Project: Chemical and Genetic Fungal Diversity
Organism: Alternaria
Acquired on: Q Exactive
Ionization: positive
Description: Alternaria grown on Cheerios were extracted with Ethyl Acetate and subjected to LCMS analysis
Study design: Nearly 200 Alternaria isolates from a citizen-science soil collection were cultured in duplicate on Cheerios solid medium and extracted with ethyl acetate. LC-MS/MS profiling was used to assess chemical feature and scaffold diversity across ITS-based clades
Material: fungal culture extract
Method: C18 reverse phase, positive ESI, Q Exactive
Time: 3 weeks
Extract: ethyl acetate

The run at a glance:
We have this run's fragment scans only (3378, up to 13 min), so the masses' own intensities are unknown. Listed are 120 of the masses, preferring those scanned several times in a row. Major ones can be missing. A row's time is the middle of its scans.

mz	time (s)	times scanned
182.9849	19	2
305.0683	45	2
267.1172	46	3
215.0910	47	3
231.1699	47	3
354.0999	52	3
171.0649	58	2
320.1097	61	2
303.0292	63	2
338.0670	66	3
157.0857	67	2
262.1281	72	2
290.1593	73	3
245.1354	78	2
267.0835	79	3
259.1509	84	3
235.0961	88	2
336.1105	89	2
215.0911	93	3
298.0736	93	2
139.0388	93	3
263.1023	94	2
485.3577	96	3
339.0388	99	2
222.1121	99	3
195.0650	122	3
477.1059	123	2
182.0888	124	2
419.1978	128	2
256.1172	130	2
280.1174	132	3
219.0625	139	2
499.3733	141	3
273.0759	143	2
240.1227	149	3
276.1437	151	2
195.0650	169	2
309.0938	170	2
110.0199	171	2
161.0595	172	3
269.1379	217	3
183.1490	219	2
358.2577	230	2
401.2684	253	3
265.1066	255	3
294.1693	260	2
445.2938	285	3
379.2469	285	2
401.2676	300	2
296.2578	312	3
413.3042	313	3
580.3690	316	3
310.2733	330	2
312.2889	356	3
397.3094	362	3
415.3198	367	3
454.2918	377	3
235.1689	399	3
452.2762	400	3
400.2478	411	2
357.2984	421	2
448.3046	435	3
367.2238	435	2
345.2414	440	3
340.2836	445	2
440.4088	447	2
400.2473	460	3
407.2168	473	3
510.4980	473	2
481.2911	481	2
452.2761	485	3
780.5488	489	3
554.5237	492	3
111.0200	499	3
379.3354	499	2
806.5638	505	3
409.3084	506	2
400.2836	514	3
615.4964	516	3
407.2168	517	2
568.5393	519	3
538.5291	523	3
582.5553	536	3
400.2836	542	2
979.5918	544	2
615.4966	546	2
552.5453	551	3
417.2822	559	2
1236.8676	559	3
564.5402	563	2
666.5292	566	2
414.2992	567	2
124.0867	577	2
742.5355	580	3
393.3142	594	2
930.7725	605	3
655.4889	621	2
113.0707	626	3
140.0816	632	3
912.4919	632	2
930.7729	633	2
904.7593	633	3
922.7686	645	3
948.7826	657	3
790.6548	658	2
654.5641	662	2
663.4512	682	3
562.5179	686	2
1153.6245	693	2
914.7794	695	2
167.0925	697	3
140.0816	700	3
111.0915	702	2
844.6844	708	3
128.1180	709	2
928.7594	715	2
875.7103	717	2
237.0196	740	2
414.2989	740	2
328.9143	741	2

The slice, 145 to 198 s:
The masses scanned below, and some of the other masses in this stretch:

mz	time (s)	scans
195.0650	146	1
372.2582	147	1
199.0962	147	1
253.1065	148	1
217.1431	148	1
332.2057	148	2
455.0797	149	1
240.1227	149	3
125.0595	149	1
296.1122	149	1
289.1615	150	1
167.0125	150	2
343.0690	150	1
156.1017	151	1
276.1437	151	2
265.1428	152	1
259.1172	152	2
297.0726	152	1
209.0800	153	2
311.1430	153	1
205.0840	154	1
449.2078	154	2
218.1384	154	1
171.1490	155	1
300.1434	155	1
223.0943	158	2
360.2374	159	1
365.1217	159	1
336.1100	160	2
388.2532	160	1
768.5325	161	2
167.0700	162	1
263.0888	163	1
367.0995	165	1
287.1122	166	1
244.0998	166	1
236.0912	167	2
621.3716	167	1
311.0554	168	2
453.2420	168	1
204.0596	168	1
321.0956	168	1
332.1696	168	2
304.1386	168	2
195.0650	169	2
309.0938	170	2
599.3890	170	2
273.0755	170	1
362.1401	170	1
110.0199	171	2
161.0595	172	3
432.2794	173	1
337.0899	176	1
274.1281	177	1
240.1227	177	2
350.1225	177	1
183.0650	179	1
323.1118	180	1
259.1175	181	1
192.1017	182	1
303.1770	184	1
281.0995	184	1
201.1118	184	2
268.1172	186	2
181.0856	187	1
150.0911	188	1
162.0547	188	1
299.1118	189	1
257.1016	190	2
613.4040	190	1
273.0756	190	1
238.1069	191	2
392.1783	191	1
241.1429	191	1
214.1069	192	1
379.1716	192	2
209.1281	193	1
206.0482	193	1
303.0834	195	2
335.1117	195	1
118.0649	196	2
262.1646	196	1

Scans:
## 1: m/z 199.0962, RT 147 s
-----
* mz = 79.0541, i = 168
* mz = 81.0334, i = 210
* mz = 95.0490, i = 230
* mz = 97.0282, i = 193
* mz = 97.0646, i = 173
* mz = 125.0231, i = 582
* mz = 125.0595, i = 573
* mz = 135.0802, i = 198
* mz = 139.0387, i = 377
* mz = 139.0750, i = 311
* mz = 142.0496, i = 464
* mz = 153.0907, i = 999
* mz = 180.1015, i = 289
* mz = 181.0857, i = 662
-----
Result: C10H15O4+; most likely C10H14O4 as [M+H]+. No structure assigned.
Fragment ions: m/z 79.0541 C6H7+ loss of C4H8O4 | m/z 81.0334 C5H5O+ loss of C5H10O3 | m/z 95.0490 C6H7O+ loss of C4H8O3 | m/z 97.0282 C5H5O2+ loss of C5H10O2 | m/z 97.0646 C6H9O+ loss of C4H6O3 | m/z 125.0231 C6H5O3+ loss of C4H10O | m/z 125.0595 C7H9O2+ loss of C3H6O2 | m/z 135.0802 C9H11O+ loss of CH2O2 + H2O | m/z 139.0387 C7H7O3+ loss of C3H8O | m/z 139.0750 C8H11O2+ loss of C2H4O2 | m/z 153.0907 C9H13O2+ loss of CH2O2 | m/z 181.0857 C10H13O3+ loss of H2O

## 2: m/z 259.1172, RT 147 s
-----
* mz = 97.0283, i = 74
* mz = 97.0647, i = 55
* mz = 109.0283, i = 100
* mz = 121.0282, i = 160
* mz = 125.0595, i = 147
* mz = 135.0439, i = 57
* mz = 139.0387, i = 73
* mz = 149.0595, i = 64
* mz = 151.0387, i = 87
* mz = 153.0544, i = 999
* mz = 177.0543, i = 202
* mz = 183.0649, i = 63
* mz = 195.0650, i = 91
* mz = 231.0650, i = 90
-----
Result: C12H19O6+; most likely C12H18O6 as [M+H]+. No structure assigned.
Ranked candidates for C12H18O6 [M+H]+: COC(=O)C1=COC(C)C2C1C(O)C(O)C2(C)O 0.08 | COC(=O)C1=COC(O)C2C(C)OC(OC)CC12 (in silico) 0.06 | Murranolide A, COC(CC1(OC)C=CC(=O)O1)C1OC1C(C)O 0.04 | none of these 0.82
Fragment ions: m/z 97.0283 C5H5O2+ loss of C7H14O4 | m/z 97.0647 C6H9O+ loss of C6H10O5 | m/z 109.0283 C6H5O2+ loss of C6H14O4 | m/z 121.0282 C7H5O2+ | m/z 125.0595 C7H9O2+ loss of C5H10O4 | m/z 135.0439 C8H7O2+ | m/z 139.0387 C7H7O3+ loss of C5H12O3 | m/z 149.0595 C9H9O2+ | m/z 153.0544 C8H9O3+ loss of C4H10O3 | m/z 177.0543 C10H9O3+ | m/z 183.0649 C9H11O4+ loss of C3H8O2 | m/z 195.0650 C10H11O4+

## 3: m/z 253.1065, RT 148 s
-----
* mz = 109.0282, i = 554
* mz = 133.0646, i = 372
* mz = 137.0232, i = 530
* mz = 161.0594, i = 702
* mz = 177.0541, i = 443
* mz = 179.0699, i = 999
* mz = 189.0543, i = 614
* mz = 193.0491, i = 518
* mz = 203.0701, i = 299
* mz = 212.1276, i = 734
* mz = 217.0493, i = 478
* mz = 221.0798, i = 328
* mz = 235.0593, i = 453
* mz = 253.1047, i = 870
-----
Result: Neutral losses: CH4O to 221.0798. Low-mass fragments fit 109.0282 C6H5O2+.

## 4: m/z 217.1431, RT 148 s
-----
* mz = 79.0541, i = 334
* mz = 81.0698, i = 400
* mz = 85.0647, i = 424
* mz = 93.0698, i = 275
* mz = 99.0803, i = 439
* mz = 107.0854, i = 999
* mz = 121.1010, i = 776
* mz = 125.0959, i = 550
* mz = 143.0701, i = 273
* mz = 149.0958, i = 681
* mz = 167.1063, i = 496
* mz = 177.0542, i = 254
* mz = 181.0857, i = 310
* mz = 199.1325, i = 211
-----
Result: C11H21O4+; most likely C11H20O4 as [M+H]+. No structure assigned.
Fragment ions: m/z 79.0541 C6H7+ | m/z 81.0698 C6H9+ loss of C5H12O4 | m/z 85.0647 C5H9O+ loss of C6H12O3 | m/z 93.0698 C7H9+ | m/z 99.0803 C6H11O+ loss of C5H10O3 | m/z 107.0854 C8H11+ | m/z 125.0959 C8H13O+ loss of C3H8O3 | m/z 143.0701 C7H11O3+ loss of C4H10O | m/z 149.0958 C10H13O+ | m/z 167.1063 C10H15O2+ | m/z 199.1325 C11H19O3+ loss of H2O

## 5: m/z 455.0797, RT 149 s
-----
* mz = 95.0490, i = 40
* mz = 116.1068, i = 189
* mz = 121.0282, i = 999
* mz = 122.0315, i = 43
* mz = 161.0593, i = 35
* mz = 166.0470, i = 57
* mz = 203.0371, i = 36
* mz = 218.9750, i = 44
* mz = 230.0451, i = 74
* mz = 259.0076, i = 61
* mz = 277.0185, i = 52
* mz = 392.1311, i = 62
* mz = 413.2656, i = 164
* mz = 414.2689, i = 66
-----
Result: Formula candidates: C13H20N4O12P+ 0.21. Low-mass fragments fit 116.1068 C6H14NO+.

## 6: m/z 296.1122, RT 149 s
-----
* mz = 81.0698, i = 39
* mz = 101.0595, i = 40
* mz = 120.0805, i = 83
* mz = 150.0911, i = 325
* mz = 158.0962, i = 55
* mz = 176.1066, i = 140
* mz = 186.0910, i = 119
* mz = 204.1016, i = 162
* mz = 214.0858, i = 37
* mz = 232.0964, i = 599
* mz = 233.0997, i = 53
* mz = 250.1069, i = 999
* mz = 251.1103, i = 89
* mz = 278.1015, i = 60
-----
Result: C14H18NO6+; most likely C14H17NO6 as [M+H]+. No structure assigned.
Fragment ions: m/z 120.0805 C8H10N+ loss of C6H8O6 | m/z 150.0911 C9H12NO+ loss of C5H6O5 | m/z 158.0962 C11H12N+ loss of C3H6O6 | m/z 176.1066 C11H14NO+ loss of C3H4O5 | m/z 186.0910 C12H12NO+ loss of C2H6O5 | m/z 204.1016 C12H14NO2+ loss of C2H4O4 | m/z 232.0964 C13H14NO3+ loss of CH2O2 + H2O | m/z 250.1069 C13H16NO4+ loss of CH2O2 | m/z 278.1015 C14H16NO5+ loss of H2O

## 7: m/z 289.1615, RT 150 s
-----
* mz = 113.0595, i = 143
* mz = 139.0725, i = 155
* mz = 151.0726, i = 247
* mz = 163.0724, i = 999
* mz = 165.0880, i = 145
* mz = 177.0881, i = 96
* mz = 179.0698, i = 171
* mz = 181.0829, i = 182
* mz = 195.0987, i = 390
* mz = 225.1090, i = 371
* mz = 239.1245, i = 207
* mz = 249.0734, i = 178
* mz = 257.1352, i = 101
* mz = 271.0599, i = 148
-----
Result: C10H21N6O4+; most likely C10H20N6O4 as [M+H]+. No structure assigned.

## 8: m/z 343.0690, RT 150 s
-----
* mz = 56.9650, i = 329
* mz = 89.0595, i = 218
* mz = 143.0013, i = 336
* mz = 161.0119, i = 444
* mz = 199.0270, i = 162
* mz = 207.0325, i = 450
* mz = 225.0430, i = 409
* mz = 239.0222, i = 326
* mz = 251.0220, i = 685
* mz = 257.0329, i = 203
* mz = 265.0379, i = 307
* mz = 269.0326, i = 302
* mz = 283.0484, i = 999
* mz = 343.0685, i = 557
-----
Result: Reads as metal adduct ion.

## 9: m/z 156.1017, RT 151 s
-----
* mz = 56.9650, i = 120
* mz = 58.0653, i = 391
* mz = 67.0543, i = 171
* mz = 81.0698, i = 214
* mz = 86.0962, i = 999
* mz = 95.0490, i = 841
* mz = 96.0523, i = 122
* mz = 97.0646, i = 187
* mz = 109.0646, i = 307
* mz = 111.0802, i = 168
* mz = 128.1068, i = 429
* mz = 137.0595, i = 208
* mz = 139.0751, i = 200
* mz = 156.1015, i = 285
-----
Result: Ion formula C8H14NO2+; adduct and structure open.
Fragment ions: m/z 67.0543 C5H7+ loss of C3H7NO2 | m/z 81.0698 C6H9+ loss of C2H5NO2 | m/z 95.0490 C6H7O+ loss of C2H7NO | m/z 97.0646 C6H9O+ loss of C2H5NO | m/z 109.0646 C7H9O+ loss of CH5NO | m/z 111.0802 C7H11O+ loss of CH3NO | m/z 139.0751 C8H11O2+ loss of NH3 | m/z 156.1015 precursor

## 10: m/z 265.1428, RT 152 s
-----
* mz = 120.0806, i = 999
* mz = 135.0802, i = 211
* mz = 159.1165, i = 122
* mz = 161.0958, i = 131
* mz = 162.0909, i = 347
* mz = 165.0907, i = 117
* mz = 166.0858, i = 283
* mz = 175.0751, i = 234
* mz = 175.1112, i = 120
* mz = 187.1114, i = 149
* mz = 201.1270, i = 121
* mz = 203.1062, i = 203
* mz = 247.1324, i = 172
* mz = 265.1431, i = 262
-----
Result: Neutral losses: H2O to 247.1324, CH2O2 + H2O to 201.1270. Low-mass fragments fit 159.1165 C12H15+, 135.0802 C9H11O+, 120.0806 C8H10N+. Commonly read as 120.0806 (phenylalanine immonium), though other structures fit.

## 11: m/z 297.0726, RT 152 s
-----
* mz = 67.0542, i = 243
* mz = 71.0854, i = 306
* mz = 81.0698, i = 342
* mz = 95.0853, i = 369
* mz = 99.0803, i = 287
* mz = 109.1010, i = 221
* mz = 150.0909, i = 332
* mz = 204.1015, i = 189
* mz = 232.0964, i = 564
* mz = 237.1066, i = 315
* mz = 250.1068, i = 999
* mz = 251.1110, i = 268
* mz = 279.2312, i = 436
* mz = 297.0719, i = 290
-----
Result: Elutes with scan 2, and the two masses fit one molecule, C12H18O6, as [M+H]+ there and [M+K]+ here. Without that clue: Tentative composition C15H14NaO5+. This scan alone may not settle the call. Some main peaks are unassigned, so the spectrum may be mixed.

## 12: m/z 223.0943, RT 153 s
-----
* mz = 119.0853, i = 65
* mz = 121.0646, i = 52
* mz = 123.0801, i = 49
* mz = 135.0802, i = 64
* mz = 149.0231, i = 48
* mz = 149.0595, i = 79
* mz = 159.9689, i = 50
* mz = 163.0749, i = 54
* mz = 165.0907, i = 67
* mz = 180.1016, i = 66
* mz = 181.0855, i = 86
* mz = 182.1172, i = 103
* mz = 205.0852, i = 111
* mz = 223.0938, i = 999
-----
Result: Tentative composition C10H16NaO4+. This scan alone may not settle the call.
Fragment ions: m/z 119.0853 C9H11+ | m/z 121.0646 C8H9O+ | m/z 123.0801 C8H11O+ loss of C2H5NaO3 | m/z 135.0802 C9H11O+ | m/z 149.0595 C9H9O2+ | m/z 163.0749 C10H11O2+ | m/z 165.0907 C10H13O2+ | m/z 181.0855 C10H13O3+ | m/z 223.0938 precursor

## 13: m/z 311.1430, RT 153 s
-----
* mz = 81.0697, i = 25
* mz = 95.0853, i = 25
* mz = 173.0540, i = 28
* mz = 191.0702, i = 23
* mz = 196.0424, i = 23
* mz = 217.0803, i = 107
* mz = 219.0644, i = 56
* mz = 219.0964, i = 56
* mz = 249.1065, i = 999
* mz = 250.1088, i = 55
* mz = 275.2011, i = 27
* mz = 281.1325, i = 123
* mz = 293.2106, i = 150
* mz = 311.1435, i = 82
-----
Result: Elutes with scan 7, and the two masses fit one molecule, C10H20N6O4, as [M+H]+ there and [M+Na]+ here. The ion is then C10H20N6NaO4+.
Fragment ions: m/z 219.0964 C7H12N6NaO+ loss of C3H8O3 | m/z 249.1065 C8H14N6NaO2+ loss of C2H6O2 | m/z 281.1325 C9H18N6NaO3+ loss of CH2O | m/z 311.1435 precursor

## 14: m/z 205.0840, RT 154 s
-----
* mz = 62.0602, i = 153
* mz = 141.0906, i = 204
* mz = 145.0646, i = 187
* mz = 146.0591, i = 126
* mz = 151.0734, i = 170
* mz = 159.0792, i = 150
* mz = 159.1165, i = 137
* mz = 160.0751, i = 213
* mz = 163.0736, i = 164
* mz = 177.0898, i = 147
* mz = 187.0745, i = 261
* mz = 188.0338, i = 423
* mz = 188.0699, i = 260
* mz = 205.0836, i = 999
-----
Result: Tentative composition C10H14NaO3+. This scan alone may not settle the call.

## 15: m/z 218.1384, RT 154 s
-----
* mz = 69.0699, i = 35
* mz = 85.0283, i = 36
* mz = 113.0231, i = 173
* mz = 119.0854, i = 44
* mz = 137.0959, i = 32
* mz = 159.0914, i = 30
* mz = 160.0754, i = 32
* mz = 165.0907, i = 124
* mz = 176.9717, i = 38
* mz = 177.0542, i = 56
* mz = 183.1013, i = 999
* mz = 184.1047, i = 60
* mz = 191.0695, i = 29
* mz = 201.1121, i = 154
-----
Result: C10H20NO4+; most likely C10H16O4 as [M+NH4]+. No structure assigned.
Fragment ions: m/z 113.0231 C5H5O3+ | m/z 119.0854 C9H11+ | m/z 165.0907 C10H13O2+ loss of 2 H2O + NH3 | m/z 183.1013 C10H15O3+ loss of H2O + NH3 | m/z 201.1121 C10H17O4+ loss of NH3

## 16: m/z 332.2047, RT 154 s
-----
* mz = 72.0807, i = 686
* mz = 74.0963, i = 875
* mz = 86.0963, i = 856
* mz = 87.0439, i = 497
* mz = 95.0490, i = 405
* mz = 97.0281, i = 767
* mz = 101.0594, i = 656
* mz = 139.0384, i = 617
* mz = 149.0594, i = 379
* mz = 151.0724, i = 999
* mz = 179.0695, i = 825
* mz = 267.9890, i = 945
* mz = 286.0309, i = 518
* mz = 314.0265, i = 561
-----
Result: Tentative composition C16H30NO6+. This scan alone may not settle the call.
Fragment ions: m/z 87.0439 C4H7O2+ | m/z 95.0490 C6H7O+ | m/z 97.0281 C5H5O2+ | m/z 101.0594 C5H9O2+ | m/z 139.0384 C7H7O3+ | m/z 149.0594 C9H9O2+ | m/z 179.0695 C10H11O3+

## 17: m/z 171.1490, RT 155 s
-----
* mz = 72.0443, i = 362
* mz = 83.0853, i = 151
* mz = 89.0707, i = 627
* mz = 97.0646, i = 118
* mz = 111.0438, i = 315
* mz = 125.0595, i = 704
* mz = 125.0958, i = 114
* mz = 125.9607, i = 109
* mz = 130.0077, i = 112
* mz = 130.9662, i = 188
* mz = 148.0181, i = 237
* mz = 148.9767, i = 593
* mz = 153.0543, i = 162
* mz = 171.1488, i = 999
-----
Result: Ion formula C9H19N2O+; adduct and structure open. This scan alone may not settle the call.

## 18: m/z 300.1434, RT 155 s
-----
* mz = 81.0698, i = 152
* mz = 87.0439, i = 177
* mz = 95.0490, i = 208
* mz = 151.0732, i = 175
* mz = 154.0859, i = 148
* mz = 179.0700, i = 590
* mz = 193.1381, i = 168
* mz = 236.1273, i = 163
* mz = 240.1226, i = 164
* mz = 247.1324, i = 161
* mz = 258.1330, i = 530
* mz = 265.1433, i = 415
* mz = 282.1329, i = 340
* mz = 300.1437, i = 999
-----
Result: Ion formula C14H22NO6+; adduct and structure open.
Fragment ions: m/z 81.0698 C6H9+ | m/z 87.0439 C4H7O2+ | m/z 95.0490 C6H7O+ | m/z 154.0859 C8H12NO2+ loss of C6H10O4 | m/z 179.0700 C10H11O3+ loss of C4H11NO3 | m/z 236.1273 C13H18NO3+ loss of CH2O2 + H2O | m/z 240.1226 C12H18NO4+ loss of C2H4O2 | m/z 258.1330 C12H20NO5+ loss of C2H2O | m/z 282.1329 C14H20NO5+ loss of H2O | m/z 300.1437 precursor

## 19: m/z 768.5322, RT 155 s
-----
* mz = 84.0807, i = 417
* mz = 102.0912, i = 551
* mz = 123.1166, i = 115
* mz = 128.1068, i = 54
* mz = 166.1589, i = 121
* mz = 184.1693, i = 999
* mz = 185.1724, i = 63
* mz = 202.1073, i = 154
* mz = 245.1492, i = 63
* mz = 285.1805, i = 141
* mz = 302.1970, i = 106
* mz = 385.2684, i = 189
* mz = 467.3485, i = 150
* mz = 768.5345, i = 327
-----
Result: Low-mass fragments fit 166.1589 C11H20N+, 128.1068 C7H14NO+, 123.1166 C9H15+, 102.0912 C5H12NO+, 84.0807 C5H10N+. Commonly read as 84.0807 (lysine or pipecolate immonium), though other structures fit.

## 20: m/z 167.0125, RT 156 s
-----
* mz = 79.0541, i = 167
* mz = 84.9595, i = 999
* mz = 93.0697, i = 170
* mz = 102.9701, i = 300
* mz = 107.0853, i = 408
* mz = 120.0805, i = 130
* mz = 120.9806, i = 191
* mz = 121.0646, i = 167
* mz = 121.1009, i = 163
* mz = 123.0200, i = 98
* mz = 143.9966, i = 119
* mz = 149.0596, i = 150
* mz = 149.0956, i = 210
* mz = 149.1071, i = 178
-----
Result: Reads as inorganic or metal-containing ion. This scan alone may not settle the call.

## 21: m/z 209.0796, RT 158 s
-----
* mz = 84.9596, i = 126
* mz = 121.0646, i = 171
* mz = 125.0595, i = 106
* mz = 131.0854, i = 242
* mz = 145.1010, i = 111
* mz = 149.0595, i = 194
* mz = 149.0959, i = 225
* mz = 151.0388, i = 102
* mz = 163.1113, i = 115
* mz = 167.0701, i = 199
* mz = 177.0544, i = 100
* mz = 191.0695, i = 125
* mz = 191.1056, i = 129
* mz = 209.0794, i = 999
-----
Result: Neutral losses: H2O to 191.0695, CH4O to 177.0544, C2H2O to 167.0701, C2H4O2 to 149.0595. Low-mass fragments fit 167.0701 C9H11O3+, 149.0959 C10H13O+, 131.0854 C10H11+, 125.0595 C7H9O2+, 121.0646 C8H9O+.

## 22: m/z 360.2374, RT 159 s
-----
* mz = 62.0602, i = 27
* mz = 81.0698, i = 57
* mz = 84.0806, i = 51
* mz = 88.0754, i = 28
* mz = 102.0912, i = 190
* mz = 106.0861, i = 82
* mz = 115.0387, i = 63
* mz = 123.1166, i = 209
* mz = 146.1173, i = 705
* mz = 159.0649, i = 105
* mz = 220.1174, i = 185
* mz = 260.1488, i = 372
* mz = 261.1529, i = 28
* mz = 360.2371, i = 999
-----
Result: C18H34NO6+; most likely C18H33NO6 as [M+H]+. No structure assigned.
Ranked candidates for C18H33NO6 [M+H]+: COC(=O)CCC(=O)OCCOCCN1C(C)(C)CC(O)CC1(C)C (in silico) 0.13 | COC(=O)CCC(=O)OC1CC(C)(C)N(OCC(C)(C)O)C(C)(C)C1 0.07 | none of these 0.80
Fragment ions: m/z 81.0698 C6H9+ | m/z 84.0806 C5H10N+ | m/z 102.0912 C5H12NO+ | m/z 106.0861 C4H12NO2+ | m/z 115.0387 C5H7O3+ | m/z 123.1166 C9H15+ | m/z 146.1173 C7H16NO2+ | m/z 159.0649 C7H11O4+ | m/z 220.1174 C9H18NO5+ loss of C9H16O | m/z 260.1488 C12H22NO5+ loss of C6H12O | m/z 360.2371 precursor

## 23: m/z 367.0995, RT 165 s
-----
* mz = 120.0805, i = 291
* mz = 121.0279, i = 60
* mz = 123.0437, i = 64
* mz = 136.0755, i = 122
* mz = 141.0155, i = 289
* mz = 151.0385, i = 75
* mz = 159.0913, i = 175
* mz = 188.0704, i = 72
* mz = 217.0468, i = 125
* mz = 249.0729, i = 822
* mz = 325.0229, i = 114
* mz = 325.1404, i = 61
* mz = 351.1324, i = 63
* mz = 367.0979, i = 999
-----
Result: Low-mass fragments fit 159.0913 C10H11N2+, 136.0755 C8H10NO+, 123.0437 C7H7O2+, 120.0805 C8H10N+. Commonly read as 159.0913 (tryptophan immonium), 120.0805 (phenylalanine immonium), though other structures fit.

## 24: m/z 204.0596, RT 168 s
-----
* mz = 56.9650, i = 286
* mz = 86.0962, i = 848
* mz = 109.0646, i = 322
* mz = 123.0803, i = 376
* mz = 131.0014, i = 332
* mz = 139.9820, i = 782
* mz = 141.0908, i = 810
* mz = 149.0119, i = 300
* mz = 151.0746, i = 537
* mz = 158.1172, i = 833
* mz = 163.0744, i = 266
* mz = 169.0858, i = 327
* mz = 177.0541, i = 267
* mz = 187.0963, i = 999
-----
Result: No annotation.

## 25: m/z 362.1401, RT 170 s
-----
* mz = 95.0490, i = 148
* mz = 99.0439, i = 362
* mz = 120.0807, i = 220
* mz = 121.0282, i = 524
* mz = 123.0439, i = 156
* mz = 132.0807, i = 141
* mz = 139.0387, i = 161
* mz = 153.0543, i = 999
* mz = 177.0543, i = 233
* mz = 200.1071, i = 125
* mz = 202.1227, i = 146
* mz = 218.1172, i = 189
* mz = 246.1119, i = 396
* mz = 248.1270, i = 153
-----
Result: Probably not a sample metabolite as such: calcium adduct ion, CaC15H29NO4Cl+.

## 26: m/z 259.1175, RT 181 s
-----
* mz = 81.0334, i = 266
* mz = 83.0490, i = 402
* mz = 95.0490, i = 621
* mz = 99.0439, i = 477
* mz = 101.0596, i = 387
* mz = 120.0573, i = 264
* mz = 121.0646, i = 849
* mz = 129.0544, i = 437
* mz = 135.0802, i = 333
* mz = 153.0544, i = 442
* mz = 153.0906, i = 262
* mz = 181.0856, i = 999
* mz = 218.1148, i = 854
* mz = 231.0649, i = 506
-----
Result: Tentative composition C12H19O6+.
Ranked candidates for C12H18O6 [M+H]+: Trichocladinol H, COC(=O)C12C(C(C)=O)OC(CC(O)C1O)C2C 0.14 | 8alpha-Acetoxy-5alpha-hydroxy-7-oxodecan-10-olide, CC(=O)OC1CC(C)OC(=O)CCC(O)CC1=O 0.11 | none of these 0.75
Fragment ions: m/z 81.0334 C5H5O+ loss of C7H14O5 | m/z 83.0490 C5H7O+ loss of C7H12O5 | m/z 95.0490 C6H7O+ loss of C6H12O5 | m/z 99.0439 C5H7O2+ loss of C7H12O4 | m/z 101.0596 C5H9O2+ loss of C7H10O4 | m/z 120.0573 C8H8O+• | m/z 121.0646 C8H9O+ loss of C4H10O5 | m/z 129.0544 C6H9O3+ loss of C6H10O3 | m/z 135.0802 C9H11O+ loss of C3H8O5 | m/z 153.0544 C8H9O3+ loss of C4H10O3 | m/z 153.0906 C9H13O2+ loss of C3H6O4 | m/z 181.0856 C10H13O3+ loss of C2H6O3

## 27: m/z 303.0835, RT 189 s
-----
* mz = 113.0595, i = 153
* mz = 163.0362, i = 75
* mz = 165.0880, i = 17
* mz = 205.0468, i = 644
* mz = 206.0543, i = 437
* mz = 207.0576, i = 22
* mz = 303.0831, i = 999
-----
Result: C14H16NaO6+; most likely C14H16O6 as [M+Na]+. No structure assigned.
Ranked candidates for C14H16O6 [M+Na]+: COc1cc(C(C)(O)C2OC(=O)C=C2C)oc(=O)c1C (in silico) 0.14 | COC1=CC(=O)OC2(C)C1C1C(OC)=CC(=O)OC12C 0.04 | none of these 0.82
Fragment ions: m/z 113.0595 C6H9O2+ loss of C8H7NaO4 | m/z 163.0362 C7H8NaO3+ loss of C7H8O3 | m/z 205.0468 C9H10NaO4+ loss of C5H6O2 | m/z 206.0543 C9H11NaO4+• | m/z 303.0831 precursor

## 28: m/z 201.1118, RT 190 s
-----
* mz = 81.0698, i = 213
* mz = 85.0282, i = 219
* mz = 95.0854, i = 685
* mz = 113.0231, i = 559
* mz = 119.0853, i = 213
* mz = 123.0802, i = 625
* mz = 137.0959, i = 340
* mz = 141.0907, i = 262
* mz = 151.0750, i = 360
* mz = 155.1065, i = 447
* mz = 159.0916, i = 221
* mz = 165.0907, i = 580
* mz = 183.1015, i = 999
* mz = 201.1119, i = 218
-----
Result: Ion formula C10H17O4+; adduct and structure open.
Fragment ions: m/z 81.0698 C6H9+ loss of C4H8O4 | m/z 85.0282 C4H5O2+ loss of C6H12O2 | m/z 95.0854 C7H11+ loss of C3H6O4 | m/z 113.0231 C5H5O3+ loss of C5H12O | m/z 119.0853 C9H11+ | m/z 123.0802 C8H11O+ loss of C2H6O3 | m/z 137.0959 C9H13O+ loss of CH2O2 + H2O | m/z 141.0907 C8H13O2+ loss of C2H4O2 | m/z 151.0750 C9H11O2+ | m/z 155.1065 C9H15O2+ loss of CH2O2 | m/z 165.0907 C10H13O2+ loss of 2 H2O | m/z 183.1015 C10H15O3+ loss of H2O | m/z 201.1119 precursor

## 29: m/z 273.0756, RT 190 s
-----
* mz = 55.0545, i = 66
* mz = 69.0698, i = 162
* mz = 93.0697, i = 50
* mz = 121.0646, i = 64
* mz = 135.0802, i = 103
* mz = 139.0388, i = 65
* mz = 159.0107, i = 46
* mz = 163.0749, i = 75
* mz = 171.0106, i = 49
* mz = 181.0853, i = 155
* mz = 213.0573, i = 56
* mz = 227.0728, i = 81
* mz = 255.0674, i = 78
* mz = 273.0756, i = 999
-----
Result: The ion is best explained as C15H13O5+.
Fragment ions: m/z 55.0545 C4H7+ | m/z 93.0697 C7H9+ loss of C8H4O5 | m/z 121.0646 C8H9O+ loss of C7H4O4 | m/z 139.0388 C7H7O3+ loss of C8H6O2 | m/z 273.0756 precursor

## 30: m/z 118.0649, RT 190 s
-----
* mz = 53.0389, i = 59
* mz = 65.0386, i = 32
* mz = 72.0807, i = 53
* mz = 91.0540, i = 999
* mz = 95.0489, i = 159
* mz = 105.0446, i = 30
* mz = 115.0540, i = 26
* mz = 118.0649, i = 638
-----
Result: Ion formula C8H8N+; adduct and structure open.
Fragment ions: m/z 53.0389 C4H5+ loss of C4H3N | m/z 91.0540 C7H7+ loss of HCN | m/z 118.0649 precursor

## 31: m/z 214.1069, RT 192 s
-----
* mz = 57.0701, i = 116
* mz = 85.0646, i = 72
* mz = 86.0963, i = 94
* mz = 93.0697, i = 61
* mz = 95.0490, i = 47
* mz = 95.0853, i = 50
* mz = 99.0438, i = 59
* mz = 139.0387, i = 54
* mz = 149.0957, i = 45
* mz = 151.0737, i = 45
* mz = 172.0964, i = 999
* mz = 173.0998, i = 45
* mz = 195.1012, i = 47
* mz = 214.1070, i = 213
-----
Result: Ion formula C10H16NO4+; adduct and structure open.
Fragment ions: m/z 57.0701 C4H9+ loss of C6H7NO4 | m/z 85.0646 C5H9O+ loss of C5H7NO3 | m/z 93.0697 C7H9+ loss of C3H7NO4 | m/z 95.0490 C6H7O+ loss of C4H9NO3 | m/z 95.0853 C7H11+ loss of C3H5NO4 | m/z 99.0438 C5H7O2+ loss of C5H9NO2 | m/z 139.0387 C7H7O3+ loss of C3H9NO | m/z 172.0964 C8H14NO3+ loss of C2H2O | m/z 214.1070 precursor

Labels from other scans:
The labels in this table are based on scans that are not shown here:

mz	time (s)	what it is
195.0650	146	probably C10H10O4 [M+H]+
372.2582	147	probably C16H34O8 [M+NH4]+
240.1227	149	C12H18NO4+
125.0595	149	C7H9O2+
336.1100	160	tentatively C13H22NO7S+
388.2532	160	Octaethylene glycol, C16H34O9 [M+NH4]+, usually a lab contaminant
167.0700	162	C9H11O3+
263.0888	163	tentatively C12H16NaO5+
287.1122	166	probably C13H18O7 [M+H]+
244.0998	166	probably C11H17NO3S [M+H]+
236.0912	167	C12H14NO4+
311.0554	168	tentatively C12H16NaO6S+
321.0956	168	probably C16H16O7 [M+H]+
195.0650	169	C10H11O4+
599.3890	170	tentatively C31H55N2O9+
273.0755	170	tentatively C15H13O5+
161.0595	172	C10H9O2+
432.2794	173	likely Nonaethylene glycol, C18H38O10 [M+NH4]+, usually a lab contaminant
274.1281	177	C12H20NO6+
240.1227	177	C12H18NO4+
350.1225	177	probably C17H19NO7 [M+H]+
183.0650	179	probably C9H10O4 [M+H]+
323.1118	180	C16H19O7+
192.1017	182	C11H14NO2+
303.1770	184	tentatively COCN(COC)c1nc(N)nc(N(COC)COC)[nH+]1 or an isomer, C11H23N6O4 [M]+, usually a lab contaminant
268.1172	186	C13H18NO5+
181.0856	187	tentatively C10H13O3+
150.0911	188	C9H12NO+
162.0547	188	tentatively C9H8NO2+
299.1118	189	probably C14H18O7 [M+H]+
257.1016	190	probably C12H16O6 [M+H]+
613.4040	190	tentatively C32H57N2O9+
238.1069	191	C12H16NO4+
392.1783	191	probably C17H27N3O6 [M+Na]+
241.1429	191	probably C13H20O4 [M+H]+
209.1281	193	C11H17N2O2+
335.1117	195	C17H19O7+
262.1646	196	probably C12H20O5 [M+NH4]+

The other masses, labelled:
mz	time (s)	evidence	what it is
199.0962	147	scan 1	probably C10H14O4 [M+H]+
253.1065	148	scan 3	unknown
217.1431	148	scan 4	probably C11H20O4 [M+H]+
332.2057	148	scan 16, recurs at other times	tentatively C16H30NO6+ (perhaps background, or a peak's tail)
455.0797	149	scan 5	unknown
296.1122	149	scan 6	probably C14H17NO6 [M+H]+
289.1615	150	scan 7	probably C10H20N6O4 [M+H]+
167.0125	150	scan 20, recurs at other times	probably an inorganic or metal-containing ion (perhaps background, or a peak's tail)
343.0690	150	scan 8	probably a metal adduct ion
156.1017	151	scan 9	C8H14NO2+
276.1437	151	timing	probably [M+NH4]+ of the molecule that gives 259.1172 (C12H18O6)
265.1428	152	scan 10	unknown
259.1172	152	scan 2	probably C12H18O6 [M+H]+
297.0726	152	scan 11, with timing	tentatively C15H14NaO5+ (the spectrum may be mixed), though it may just be [M+K]+ of the molecule that gives 259.1172 (C12H18O6)
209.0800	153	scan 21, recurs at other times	unknown (perhaps background, or a peak's tail)
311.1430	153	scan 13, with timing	probably [M+Na]+ of the molecule that gives 289.1615 (C10H20N6O4)
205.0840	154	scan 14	tentatively C10H14NaO3+
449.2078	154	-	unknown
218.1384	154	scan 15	probably C10H16O4 [M+NH4]+
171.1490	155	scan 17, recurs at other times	probably C9H19N2O+ (perhaps background, or a peak's tail)
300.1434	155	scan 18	C14H22NO6+
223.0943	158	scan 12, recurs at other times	tentatively C10H16NaO4+ (perhaps background, or a peak's tail)
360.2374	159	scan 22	probably C18H33NO6 [M+H]+
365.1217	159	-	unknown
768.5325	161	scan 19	unknown
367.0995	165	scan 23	unknown
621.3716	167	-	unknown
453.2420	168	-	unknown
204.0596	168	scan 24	unknown
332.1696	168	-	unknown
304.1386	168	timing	probably [M+NH4]+ of the molecule that gives 287.1122 (C13H18O7)
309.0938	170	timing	probably [M+Na]+ of the molecule that gives 287.1122 (C13H18O7)
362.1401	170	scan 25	probably a calcium adduct ion
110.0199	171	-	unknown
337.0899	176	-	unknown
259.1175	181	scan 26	tentatively C12H19O6+
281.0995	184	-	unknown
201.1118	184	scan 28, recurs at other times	C10H17O4+ (perhaps background, or a peak's tail)
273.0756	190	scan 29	C15H13O5+
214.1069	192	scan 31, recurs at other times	C10H16NO4+ (perhaps background, or a peak's tail)
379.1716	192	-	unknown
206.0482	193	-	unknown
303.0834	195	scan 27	probably C14H16O6 [M+Na]+
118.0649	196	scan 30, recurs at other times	C8H8N+ (perhaps background, or a peak's tail)

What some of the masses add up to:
- At 150 s, 2 masses probably come from one molecule, C10H20N6O4: 289.1615 [M+H]+ and 311.1430 [M+Na]+.
- At 152 s, 2 masses probably come from one molecule, C12H18O6: 259.1172 [M+H]+ and 276.1437 [M+NH4]+.
- At 166 s, 3 masses probably come from one molecule, C13H18O7: 287.1122 [M+H]+, 309.0938 [M+Na]+ and 304.1386 [M+NH4]+.